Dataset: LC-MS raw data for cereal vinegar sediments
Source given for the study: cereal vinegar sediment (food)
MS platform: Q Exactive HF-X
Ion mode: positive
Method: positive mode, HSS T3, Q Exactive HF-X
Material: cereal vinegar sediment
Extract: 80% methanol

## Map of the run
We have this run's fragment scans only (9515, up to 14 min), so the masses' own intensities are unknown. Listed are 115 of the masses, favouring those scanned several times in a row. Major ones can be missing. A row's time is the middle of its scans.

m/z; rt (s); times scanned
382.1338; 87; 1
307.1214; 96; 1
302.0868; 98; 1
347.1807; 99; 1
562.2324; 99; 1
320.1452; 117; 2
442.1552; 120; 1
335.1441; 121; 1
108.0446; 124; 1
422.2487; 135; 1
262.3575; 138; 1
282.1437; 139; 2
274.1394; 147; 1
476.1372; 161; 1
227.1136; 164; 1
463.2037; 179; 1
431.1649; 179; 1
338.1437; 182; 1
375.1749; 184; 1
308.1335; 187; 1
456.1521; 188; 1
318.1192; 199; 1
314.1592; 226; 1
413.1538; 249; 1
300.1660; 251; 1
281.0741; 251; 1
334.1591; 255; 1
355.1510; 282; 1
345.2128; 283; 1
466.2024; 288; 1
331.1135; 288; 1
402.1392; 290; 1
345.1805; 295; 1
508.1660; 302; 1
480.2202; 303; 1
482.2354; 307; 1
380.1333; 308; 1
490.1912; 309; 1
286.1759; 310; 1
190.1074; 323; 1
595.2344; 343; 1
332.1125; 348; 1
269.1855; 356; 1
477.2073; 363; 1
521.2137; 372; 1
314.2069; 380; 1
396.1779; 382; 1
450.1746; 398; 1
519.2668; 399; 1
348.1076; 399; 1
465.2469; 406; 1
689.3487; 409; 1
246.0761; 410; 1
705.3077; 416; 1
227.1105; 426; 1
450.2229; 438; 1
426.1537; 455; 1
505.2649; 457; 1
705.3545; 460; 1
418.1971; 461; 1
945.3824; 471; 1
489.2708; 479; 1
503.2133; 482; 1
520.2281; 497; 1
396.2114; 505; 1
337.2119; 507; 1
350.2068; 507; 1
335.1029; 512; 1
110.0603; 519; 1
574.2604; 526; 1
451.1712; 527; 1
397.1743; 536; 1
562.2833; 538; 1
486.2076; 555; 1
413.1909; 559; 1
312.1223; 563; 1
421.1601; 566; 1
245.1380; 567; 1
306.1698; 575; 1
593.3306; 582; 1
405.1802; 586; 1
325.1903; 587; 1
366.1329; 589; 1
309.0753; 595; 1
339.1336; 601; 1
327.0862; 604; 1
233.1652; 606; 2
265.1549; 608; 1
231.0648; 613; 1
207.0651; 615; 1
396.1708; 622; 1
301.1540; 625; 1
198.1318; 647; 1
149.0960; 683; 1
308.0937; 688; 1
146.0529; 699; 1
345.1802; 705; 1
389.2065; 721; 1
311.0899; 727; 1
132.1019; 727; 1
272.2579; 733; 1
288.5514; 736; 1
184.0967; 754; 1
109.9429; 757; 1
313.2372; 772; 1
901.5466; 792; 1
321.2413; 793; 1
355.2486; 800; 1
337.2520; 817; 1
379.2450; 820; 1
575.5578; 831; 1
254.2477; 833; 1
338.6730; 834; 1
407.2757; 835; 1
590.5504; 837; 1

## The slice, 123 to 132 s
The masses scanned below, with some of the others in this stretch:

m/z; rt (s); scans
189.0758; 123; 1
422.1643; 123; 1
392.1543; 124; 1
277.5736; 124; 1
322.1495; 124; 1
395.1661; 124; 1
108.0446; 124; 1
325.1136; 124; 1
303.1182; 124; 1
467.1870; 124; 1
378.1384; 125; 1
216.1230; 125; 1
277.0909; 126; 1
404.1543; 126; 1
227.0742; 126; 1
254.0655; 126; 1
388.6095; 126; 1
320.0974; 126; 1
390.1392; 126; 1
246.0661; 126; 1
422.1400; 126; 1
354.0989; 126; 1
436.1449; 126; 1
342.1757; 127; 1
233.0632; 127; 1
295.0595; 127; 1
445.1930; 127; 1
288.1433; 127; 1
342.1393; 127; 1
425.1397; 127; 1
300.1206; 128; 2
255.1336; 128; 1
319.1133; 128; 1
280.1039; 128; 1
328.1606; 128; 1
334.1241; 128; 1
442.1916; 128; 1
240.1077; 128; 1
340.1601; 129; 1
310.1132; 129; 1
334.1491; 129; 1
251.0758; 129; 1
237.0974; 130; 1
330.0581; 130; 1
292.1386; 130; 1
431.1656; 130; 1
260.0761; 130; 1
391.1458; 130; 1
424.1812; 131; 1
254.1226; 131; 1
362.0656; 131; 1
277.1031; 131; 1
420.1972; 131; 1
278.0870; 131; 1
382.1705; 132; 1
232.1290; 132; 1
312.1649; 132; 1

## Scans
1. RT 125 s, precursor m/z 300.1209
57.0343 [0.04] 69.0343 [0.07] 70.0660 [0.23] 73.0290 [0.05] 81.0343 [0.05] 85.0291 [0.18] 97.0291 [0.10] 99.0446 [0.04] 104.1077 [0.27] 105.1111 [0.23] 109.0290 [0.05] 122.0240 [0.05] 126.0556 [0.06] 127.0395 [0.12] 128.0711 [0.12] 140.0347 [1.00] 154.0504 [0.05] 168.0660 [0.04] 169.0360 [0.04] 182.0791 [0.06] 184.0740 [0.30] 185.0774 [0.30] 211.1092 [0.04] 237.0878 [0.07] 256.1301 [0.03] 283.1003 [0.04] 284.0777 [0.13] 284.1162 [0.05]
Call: Likely the lipid LPC 2:0 (C10H22NO7P, [M+H]+). A better scan would help confirm this. Confidence 0.72.
Peak assignments:
184.0740 = C5H15NO4P+
154.0504 = C7H8NO3+
140.0347 = C6H6NO3+
128.0711 = C6H10NO2+
127.0395 = C6H7O3+
126.0556 = C6H8NO2+
122.0240 = C6H4NO2+
109.0290 = C6H5O2+
104.1077 = C5H14NO+
97.0291 = C5H5O2+
85.0291 = C4H5O2+
81.0343 = C5H5O+
73.0290 = C3H5O2+
70.0660 = C4H8N+
69.0343 = C4H5O+
57.0343 = C3H5O+

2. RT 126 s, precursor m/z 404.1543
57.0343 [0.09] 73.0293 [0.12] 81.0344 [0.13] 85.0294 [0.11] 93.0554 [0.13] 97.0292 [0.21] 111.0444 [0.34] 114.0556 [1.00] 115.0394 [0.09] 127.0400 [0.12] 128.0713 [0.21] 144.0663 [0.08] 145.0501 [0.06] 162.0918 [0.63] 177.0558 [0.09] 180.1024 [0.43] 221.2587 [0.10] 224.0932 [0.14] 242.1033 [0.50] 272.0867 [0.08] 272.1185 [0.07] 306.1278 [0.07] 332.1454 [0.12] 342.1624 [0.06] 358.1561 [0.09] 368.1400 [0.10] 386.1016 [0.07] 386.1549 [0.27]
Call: Tentative composition C17H26NO10+. Confidence 0.52.
Peak assignments:
242.1033 = C11H16NO5+
224.0932 = C11H14NO4+
180.1024 = C10H14NO2+
177.0558 = C10H9O3+
162.0918 = C10H12NO+
145.0501 = C6H9O4+
144.0663 = C6H10NO3+
128.0713 = C6H10NO2+
127.0400 = C6H7O3+
115.0394 = C5H7O3+
114.0556 = C5H8NO2+
111.0444 = C6H7O2+
97.0292 = C5H5O2+
93.0554 = C3H9O3+
85.0294 = C4H5O2+
81.0344 = C5H5O+
73.0293 = C3H5O2+
57.0343 = C3H5O+

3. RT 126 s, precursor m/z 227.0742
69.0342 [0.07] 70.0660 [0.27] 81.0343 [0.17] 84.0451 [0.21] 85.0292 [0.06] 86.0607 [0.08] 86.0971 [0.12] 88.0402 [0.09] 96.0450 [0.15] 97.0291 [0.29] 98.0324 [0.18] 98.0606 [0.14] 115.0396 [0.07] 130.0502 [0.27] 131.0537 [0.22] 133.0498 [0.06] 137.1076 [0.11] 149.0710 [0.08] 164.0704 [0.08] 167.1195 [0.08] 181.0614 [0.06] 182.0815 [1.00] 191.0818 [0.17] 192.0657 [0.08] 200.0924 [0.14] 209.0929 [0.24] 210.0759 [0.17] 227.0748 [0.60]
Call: Tentative composition C10H12NO5+. The selected precursor is its M+1 isotope peak. Confidence 0.75.

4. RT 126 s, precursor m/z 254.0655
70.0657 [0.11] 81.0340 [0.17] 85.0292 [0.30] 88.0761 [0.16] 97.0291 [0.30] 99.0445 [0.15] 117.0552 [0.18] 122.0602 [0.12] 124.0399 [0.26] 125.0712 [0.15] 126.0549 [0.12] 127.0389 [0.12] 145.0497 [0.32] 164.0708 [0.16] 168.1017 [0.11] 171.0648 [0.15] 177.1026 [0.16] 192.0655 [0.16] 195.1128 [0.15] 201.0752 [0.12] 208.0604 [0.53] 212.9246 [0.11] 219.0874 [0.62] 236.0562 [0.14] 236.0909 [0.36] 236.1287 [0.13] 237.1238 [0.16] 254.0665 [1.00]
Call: Neutral losses: H2O to 236.0562, CH2O2 to 208.0604. Small ions: 124.0399 C6H6NO2+, 117.0552 C5H9O3+, 99.0445 C5H7O2+, 97.0291 C5H5O2+, 88.0761 C4H10NO+, 85.0292 C4H5O2+, 81.0340 C5H5O+, 70.0657 C4H8N+. Possible markers: 70.0657 (proline immonium).

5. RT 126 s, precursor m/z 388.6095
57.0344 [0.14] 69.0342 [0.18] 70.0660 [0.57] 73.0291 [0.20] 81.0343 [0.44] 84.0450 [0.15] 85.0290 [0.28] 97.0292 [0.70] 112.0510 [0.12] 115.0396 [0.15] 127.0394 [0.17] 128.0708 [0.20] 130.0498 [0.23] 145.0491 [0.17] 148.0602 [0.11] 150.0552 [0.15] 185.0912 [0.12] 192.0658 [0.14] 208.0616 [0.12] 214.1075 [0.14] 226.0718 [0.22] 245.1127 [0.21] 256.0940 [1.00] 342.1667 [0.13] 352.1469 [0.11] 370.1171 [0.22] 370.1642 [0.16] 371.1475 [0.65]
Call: Small ions: 128.0708 C6H10NO2+, 127.0394 C6H7O3+, 115.0396 C5H7O3+, 112.0510 C4H6N3O+, 97.0292 C5H5O2+, 85.0290 C4H5O2+, 84.0450 C4H6NO+, 81.0343 C5H5O+, 73.0291 C3H5O2+, 70.0660 C4H8N+, 69.0342 C4H5O+. Possible markers: 84.0450 (glutamate or glutamine fragment), 70.0660 (proline immonium).

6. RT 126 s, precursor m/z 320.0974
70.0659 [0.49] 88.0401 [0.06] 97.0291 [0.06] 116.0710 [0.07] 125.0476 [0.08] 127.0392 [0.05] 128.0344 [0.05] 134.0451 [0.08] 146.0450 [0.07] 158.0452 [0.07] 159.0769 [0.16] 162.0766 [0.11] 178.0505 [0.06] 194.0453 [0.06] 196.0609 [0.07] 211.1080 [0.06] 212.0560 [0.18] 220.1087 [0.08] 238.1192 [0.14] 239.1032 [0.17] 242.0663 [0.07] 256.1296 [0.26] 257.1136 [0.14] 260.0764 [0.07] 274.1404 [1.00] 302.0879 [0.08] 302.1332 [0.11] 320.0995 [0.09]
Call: Ion formula C12H18NO9+; adduct and structure open. A better scan would help confirm this. Much of the strong signal is not assigned to this ion.

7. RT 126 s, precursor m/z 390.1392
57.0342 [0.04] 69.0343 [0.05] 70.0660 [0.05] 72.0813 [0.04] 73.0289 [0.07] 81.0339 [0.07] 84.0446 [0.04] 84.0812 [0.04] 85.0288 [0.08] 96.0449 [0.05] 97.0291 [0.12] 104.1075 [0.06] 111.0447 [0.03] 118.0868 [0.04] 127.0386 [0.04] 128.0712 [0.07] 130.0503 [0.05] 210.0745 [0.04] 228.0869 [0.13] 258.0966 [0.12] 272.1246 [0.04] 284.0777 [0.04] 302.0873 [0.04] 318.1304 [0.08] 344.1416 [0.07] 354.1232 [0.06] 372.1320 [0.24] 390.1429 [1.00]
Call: Tentative composition C16H24NO10+. A better scan would help confirm this. Confidence 0.75.
Peak assignments:
390.1429 = C16H24NO10+ precursor
302.0873 = C12H16NO8+
284.0777 = C12H14NO7+
228.0869 = C10H14NO5+
130.0503 = C5H8NO3+
128.0712 = C6H10NO2+
127.0386 = C6H7O3+
118.0868 = C5H12NO2+
111.0447 = C6H7O2+
104.1075 = C5H14NO+
97.0291 = C5H5O2+
96.0449 = C5H6NO+
85.0288 = C4H5O2+
84.0812 = C5H10N+
84.0446 = C4H6NO+
81.0339 = C5H5O+
73.0289 = C3H5O2+
72.0813 = C4H10N+
70.0660 = C4H8N+
69.0343 = C4H5O+
57.0342 = C3H5O+

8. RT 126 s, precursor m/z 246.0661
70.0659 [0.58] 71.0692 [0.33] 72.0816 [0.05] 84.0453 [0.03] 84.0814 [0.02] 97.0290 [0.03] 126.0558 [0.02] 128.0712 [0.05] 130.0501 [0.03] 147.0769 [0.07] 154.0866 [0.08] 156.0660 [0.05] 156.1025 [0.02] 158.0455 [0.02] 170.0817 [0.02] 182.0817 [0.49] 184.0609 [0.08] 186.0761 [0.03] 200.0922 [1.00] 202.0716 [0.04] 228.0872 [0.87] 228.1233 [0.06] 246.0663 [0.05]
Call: Small ions: 156.0660 C7H10NO3+, 154.0866 C8H12NO2+, 70.0659 C4H8N+. Possible markers: 70.0659 (proline immonium).

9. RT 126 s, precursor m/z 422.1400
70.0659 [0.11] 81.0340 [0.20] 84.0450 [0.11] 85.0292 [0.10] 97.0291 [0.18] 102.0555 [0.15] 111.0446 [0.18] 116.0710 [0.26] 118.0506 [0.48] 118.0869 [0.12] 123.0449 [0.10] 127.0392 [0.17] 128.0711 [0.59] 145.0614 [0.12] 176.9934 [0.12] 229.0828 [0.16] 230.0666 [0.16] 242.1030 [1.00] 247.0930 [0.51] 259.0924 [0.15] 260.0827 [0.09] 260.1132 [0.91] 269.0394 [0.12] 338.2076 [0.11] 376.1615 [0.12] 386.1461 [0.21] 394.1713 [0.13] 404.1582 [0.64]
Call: Ion C15H24N3O11+, likely [M+H]+ of C15H23N3O11; structure open. Confidence 0.87.
Peak assignments:
260.1132 = C11H18NO6+
247.0930 = C9H15N2O6+
242.1030 = C11H16NO5+
230.0666 = C9H12NO6+
229.0828 = C9H13N2O5+
145.0614 = C5H9N2O3+
128.0711 = C6H10NO2+
127.0392 = C6H7O3+
123.0449 = C7H7O2+
118.0869 = C5H12NO2+
118.0506 = C4H8NO3+
116.0710 = C5H10NO2+
111.0446 = C6H7O2+
102.0555 = C4H8NO2+
97.0291 = C5H5O2+
85.0292 = C4H5O2+
84.0450 = C4H6NO+
81.0340 = C5H5O+
70.0659 = C4H8N+

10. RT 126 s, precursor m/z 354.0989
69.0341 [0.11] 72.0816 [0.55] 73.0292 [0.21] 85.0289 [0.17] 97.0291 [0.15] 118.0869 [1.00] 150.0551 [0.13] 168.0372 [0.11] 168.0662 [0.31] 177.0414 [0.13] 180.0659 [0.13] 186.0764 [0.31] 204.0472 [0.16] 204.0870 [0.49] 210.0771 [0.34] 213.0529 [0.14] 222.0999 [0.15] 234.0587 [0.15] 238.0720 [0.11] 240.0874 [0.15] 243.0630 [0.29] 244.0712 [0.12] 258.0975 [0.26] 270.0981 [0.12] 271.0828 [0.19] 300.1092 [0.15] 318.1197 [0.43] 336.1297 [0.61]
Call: Small ions: 168.0662 C8H10NO3+, 118.0869 C5H12NO2+, 97.0291 C5H5O2+, 85.0289 C4H5O2+, 73.0292 C3H5O2+, 72.0816 C4H10N+, 69.0341 C4H5O+.

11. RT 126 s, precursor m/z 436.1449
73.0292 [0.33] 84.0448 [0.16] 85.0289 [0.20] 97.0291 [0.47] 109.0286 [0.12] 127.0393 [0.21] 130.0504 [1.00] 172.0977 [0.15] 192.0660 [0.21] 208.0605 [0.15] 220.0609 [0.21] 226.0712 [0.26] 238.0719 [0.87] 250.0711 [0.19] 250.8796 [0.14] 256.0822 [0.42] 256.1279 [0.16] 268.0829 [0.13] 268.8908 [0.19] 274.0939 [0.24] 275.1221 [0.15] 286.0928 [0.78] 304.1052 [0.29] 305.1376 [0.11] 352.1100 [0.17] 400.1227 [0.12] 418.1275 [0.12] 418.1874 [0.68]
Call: Ion formula C17H26NO12+; adduct and structure open. Confidence 0.94.
Peak assignments:
304.1052 = C12H18NO8+
286.0928 = C12H16NO7+
274.0939 = C11H16NO7+
268.0829 = C12H14NO6+
256.0822 = C11H14NO6+
238.0719 = C11H12NO5+
226.0712 = C10H12NO5+
220.0609 = C11H10NO4+
208.0605 = C10H10NO4+
192.0660 = C10H10NO3+
172.0977 = C8H14NO3+
130.0504 = C5H8NO3+
127.0393 = C6H7O3+
109.0286 = C6H5O2+
97.0291 = C5H5O2+
85.0289 = C4H5O2+
84.0448 = C4H6NO+
73.0292 = C3H5O2+

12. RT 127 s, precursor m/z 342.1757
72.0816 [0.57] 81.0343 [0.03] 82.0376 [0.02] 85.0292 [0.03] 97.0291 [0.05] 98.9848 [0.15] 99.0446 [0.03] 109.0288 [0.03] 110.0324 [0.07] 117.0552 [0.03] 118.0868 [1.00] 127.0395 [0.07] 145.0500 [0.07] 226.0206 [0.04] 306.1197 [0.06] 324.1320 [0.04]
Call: Tentative composition C13H28NO9+. This spectrum alone may not be enough to confirm it. Confidence 0.68.
Peak assignments:
145.0500 = C6H9O4+
127.0395 = C6H7O3+
97.0291 = C5H5O2+

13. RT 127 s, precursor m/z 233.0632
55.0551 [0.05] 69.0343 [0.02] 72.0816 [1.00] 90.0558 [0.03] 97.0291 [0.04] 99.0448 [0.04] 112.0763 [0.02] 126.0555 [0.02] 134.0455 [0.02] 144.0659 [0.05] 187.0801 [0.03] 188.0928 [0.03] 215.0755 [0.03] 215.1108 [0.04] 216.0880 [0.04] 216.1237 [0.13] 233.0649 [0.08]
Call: Not annotated.

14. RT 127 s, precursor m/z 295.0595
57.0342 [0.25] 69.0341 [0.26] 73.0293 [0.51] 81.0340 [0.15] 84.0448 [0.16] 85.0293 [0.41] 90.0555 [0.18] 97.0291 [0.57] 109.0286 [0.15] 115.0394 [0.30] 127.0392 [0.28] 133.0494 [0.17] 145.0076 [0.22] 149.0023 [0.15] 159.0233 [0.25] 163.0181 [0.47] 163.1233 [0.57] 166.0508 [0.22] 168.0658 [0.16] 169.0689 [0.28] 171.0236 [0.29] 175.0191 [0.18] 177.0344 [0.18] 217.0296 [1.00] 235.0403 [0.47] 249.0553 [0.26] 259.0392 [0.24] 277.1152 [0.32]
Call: Neutral losses: 2 H2O to 259.0392, CH2O2 to 249.0553, C2H4O2 to 235.0403, C5H8O4 to 163.0181. Small ions: 127.0392 C6H7O3+, 115.0394 C5H7O3+, 109.0286 C6H5O2+, 97.0291 C5H5O2+, 90.0555 C3H8NO2+, 85.0293 C4H5O2+, 84.0448 C4H6NO+, 81.0340 C5H5O+, 73.0293 C3H5O2+, 69.0341 C4H5O+, 57.0342 C3H5O+. Possible markers: 84.0448 (glutamate or glutamine fragment).

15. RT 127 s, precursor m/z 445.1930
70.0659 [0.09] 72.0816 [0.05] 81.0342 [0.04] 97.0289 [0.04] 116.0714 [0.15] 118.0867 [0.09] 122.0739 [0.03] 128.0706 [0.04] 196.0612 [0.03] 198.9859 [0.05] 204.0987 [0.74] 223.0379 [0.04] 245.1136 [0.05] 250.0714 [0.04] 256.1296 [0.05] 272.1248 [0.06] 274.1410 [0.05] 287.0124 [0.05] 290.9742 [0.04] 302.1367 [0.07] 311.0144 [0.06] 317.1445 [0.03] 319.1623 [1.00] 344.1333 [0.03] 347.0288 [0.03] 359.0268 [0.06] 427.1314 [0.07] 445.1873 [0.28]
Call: Ion C18H29N4O9+, likely [M+H]+ of C18H28N4O9; structure open. Confidence 0.75.
Peak assignments:
319.1623 = C12H23N4O6+
302.1367 = C12H20N3O6+
274.1410 = C11H20N3O5+
272.1248 = C11H18N3O5+
256.1296 = C11H18N3O4+
250.0714 = C12H12NO5+
245.1136 = C10H17N2O5+
204.0987 = C7H14N3O4+
118.0867 = C5H12NO2+
116.0714 = C5H10NO2+
97.0289 = C5H5O2+
81.0342 = C5H5O+
72.0816 = C4H10N+
70.0659 = C4H8N+

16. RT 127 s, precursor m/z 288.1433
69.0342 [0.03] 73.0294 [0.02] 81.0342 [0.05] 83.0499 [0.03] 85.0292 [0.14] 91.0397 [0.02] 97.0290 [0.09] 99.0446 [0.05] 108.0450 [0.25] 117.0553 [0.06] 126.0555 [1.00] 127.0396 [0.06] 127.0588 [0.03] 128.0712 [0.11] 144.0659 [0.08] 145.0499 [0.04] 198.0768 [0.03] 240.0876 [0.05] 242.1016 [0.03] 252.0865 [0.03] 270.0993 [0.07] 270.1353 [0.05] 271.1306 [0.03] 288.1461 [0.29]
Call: Ion formula C13H22NO6+; adduct and structure open. Confidence 0.95.
Peak assignments:
288.1461 = C13H22NO6+ precursor
270.1353 = C13H20NO5+
240.0876 = C11H14NO5+
145.0499 = C6H9O4+
144.0659 = C6H10NO3+
128.0712 = C6H10NO2+
127.0396 = C6H7O3+
126.0555 = C6H8NO2+
117.0553 = C5H9O3+
108.0450 = C6H6NO+
99.0446 = C5H7O2+
97.0290 = C5H5O2+
85.0292 = C4H5O2+
81.0342 = C5H5O+

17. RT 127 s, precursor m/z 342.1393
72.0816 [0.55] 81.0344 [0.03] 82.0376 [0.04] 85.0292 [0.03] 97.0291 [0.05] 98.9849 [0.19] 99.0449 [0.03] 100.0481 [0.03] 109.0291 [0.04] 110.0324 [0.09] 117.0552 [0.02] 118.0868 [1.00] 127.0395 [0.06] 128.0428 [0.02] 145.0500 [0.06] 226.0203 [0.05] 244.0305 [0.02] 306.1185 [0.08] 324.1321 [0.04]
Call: Ion formula C12H24NO10+; adduct and structure open. Confidence 0.96. Likely class: Carboxylic acids and derivatives.
Peak assignments:
226.0203 = C5H8NO9+
145.0500 = C6H9O4+
127.0395 = C6H7O3+
118.0868 = C5H12NO2+
97.0291 = C5H5O2+
72.0816 = C4H10N+

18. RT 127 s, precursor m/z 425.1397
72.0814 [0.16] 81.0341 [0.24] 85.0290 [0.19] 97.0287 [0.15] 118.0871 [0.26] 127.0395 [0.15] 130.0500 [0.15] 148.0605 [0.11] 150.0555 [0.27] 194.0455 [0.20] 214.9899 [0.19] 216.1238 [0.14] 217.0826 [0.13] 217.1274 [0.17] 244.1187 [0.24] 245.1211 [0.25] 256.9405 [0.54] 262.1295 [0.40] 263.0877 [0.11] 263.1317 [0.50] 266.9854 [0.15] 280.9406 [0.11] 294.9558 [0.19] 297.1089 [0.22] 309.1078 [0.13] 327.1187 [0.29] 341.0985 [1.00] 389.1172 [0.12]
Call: Tentative composition C16H29N2O7S2+. This spectrum alone may not be enough to confirm it. Confidence 0.55.
Peak assignments:
297.1089 = C13H17N2O6+
263.1317 = C12H23O4S+
263.0877 = C9H15N2O7+
262.1295 = C11H20NO6+
245.1211 = C12H21O3S+
244.1187 = C11H18NO5+
217.1274 = C11H21O2S+
217.0826 = C8H13N2O5+
216.1238 = C10H18NO4+
214.9899 = C7H5NO5S+•
194.0455 = C9H8NO4+
150.0555 = C8H8NO2+
148.0605 = C5H10NO4+
130.0500 = C5H8NO3+
127.0395 = C6H7O3+
118.0871 = C5H12NO2+
97.0287 = C5H5O2+
85.0290 = C4H5O2+
81.0341 = C5H5O+
72.0814 = C4H10N+

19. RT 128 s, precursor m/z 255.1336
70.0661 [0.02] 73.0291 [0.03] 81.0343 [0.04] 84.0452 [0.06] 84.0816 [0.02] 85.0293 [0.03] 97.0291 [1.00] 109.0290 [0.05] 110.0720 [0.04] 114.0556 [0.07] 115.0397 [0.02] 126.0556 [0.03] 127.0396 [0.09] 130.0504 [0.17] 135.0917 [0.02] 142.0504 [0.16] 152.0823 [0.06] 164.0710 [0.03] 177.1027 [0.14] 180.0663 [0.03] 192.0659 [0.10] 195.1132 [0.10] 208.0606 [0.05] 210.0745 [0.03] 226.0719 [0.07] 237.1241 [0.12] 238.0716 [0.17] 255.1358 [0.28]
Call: Ion formula C12H19N2O4+; adduct and structure open. Confidence 0.97.
Peak assignments:
255.1358 = C12H19N2O4+ precursor
237.1241 = C12H17N2O3+
195.1132 = C10H15N2O2+
192.0659 = C10H10NO3+
177.1027 = C10H13N2O+
142.0504 = C6H8NO3+
130.0504 = C5H8NO3+
127.0396 = C6H7O3+
114.0556 = C5H8NO2+
109.0290 = C6H5O2+
97.0291 = C5H5O2+
84.0452 = C4H6NO+
81.0343 = C5H5O+

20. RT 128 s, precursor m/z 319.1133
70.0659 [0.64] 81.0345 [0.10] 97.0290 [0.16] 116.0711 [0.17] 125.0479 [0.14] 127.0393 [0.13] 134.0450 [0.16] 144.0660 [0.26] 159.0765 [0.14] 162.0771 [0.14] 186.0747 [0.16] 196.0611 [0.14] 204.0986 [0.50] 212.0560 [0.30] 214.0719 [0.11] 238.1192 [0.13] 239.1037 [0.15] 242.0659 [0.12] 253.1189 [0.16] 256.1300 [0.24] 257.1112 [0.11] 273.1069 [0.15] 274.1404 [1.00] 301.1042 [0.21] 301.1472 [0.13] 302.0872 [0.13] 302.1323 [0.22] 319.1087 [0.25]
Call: Neutral losses: H2O to 301.1042. Small ions: 162.0771 C6H12NO4+, 144.0660 C6H10NO3+, 127.0393 C6H7O3+, 116.0711 C5H10NO2+, 97.0290 C5H5O2+, 81.0345 C5H5O+, 70.0659 C4H8N+. Possible markers: 70.0659 (proline immonium).

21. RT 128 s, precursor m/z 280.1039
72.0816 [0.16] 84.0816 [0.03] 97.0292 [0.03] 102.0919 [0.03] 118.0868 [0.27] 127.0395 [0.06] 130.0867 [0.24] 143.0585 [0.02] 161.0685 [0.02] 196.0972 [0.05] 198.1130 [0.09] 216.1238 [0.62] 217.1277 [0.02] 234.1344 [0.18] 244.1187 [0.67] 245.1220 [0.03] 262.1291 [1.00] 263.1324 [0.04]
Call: Small ions: 130.0867 C6H12NO2+, 127.0395 C6H7O3+, 118.0868 C5H12NO2+, 72.0816 C4H10N+.

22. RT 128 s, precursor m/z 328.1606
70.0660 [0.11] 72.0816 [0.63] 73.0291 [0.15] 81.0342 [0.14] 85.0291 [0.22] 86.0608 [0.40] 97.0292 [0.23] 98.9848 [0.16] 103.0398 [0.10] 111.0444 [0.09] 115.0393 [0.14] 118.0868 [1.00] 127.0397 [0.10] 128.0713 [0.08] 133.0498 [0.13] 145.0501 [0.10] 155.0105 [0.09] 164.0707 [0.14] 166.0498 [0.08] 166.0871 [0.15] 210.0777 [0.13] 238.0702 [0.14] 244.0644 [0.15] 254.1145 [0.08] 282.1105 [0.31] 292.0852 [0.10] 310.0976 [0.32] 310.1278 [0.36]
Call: Small ions: 128.0713 C6H10NO2+, 127.0397 C6H7O3+, 118.0868 C5H12NO2+, 115.0393 C5H7O3+, 111.0444 C6H7O2+, 103.0398 C4H7O3+, 97.0292 C5H5O2+, 86.0608 C4H8NO+, 85.0291 C4H5O2+, 81.0342 C5H5O+, 73.0291 C3H5O2+, 72.0816 C4H10N+, 70.0660 C4H8N+. Candidate ion formulas, none certain: C12H26NO9+ 0.17.

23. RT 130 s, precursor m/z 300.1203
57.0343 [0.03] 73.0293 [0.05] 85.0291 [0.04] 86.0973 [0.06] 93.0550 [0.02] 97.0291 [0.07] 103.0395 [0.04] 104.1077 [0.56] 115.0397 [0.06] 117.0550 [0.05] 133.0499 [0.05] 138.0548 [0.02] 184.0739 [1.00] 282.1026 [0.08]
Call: Likely the lipid LPC 2:0 (C10H22NO7P, [M+H]+). Confidence 0.77.
Peak assignments:
184.0739 = C5H15NO4P+
133.0499 = C5H9O4+
117.0550 = C5H9O3+
115.0397 = C5H7O3+
104.1077 = C5H14NO+
103.0395 = C4H7O3+
97.0291 = C5H5O2+
86.0973 = C5H12N+
85.0291 = C4H5O2+
73.0293 = C3H5O2+

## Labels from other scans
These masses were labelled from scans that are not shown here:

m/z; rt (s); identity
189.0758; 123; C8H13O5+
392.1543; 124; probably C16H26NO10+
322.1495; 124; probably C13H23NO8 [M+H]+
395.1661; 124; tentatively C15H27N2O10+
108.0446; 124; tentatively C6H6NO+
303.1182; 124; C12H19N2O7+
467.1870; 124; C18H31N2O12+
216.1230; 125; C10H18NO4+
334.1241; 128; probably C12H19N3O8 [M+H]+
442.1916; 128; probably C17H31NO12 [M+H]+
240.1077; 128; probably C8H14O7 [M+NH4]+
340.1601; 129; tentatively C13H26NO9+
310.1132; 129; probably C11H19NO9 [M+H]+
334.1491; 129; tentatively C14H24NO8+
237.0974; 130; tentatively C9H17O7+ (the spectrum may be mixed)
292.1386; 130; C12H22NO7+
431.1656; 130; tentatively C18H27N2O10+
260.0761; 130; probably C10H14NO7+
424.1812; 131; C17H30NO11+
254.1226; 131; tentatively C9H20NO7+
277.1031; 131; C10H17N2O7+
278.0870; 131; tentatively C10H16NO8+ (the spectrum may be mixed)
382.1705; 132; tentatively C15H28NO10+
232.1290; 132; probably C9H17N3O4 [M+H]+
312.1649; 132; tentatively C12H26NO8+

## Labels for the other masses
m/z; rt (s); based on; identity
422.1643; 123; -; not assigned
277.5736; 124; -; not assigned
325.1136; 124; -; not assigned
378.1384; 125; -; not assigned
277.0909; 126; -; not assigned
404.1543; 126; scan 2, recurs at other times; tentatively C17H26NO10+ (perhaps background, or a peak's tail)
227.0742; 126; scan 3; perhaps an isotope peak of C10H12NO5+
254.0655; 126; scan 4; not assigned
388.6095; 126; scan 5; not assigned
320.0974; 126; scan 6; probably C12H18NO9+ (the spectrum may be mixed)
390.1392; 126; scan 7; tentatively C16H24NO10+
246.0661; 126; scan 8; not assigned
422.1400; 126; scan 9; probably C15H23N3O11 [M+H]+
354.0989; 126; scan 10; not assigned
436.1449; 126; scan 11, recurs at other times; C17H26NO12+ (perhaps background, or a peak's tail)
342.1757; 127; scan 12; tentatively C13H28NO9+
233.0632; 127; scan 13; not assigned
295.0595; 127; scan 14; not assigned
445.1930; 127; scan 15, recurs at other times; probably C18H28N4O9 [M+H]+ (perhaps background, or a peak's tail)
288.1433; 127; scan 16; C13H22NO6+
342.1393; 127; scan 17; C12H24NO10+
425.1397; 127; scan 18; tentatively C16H29N2O7S2+
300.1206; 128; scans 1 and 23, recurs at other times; likely LPC 2:0, C10H22NO7P [M+H]+, often an added standard (perhaps background, or a peak's tail)
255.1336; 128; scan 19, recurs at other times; C12H19N2O4+ (perhaps background, or a peak's tail)
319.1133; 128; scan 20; not assigned
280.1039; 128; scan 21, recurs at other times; not assigned (perhaps background, or a peak's tail)
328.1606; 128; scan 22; not assigned
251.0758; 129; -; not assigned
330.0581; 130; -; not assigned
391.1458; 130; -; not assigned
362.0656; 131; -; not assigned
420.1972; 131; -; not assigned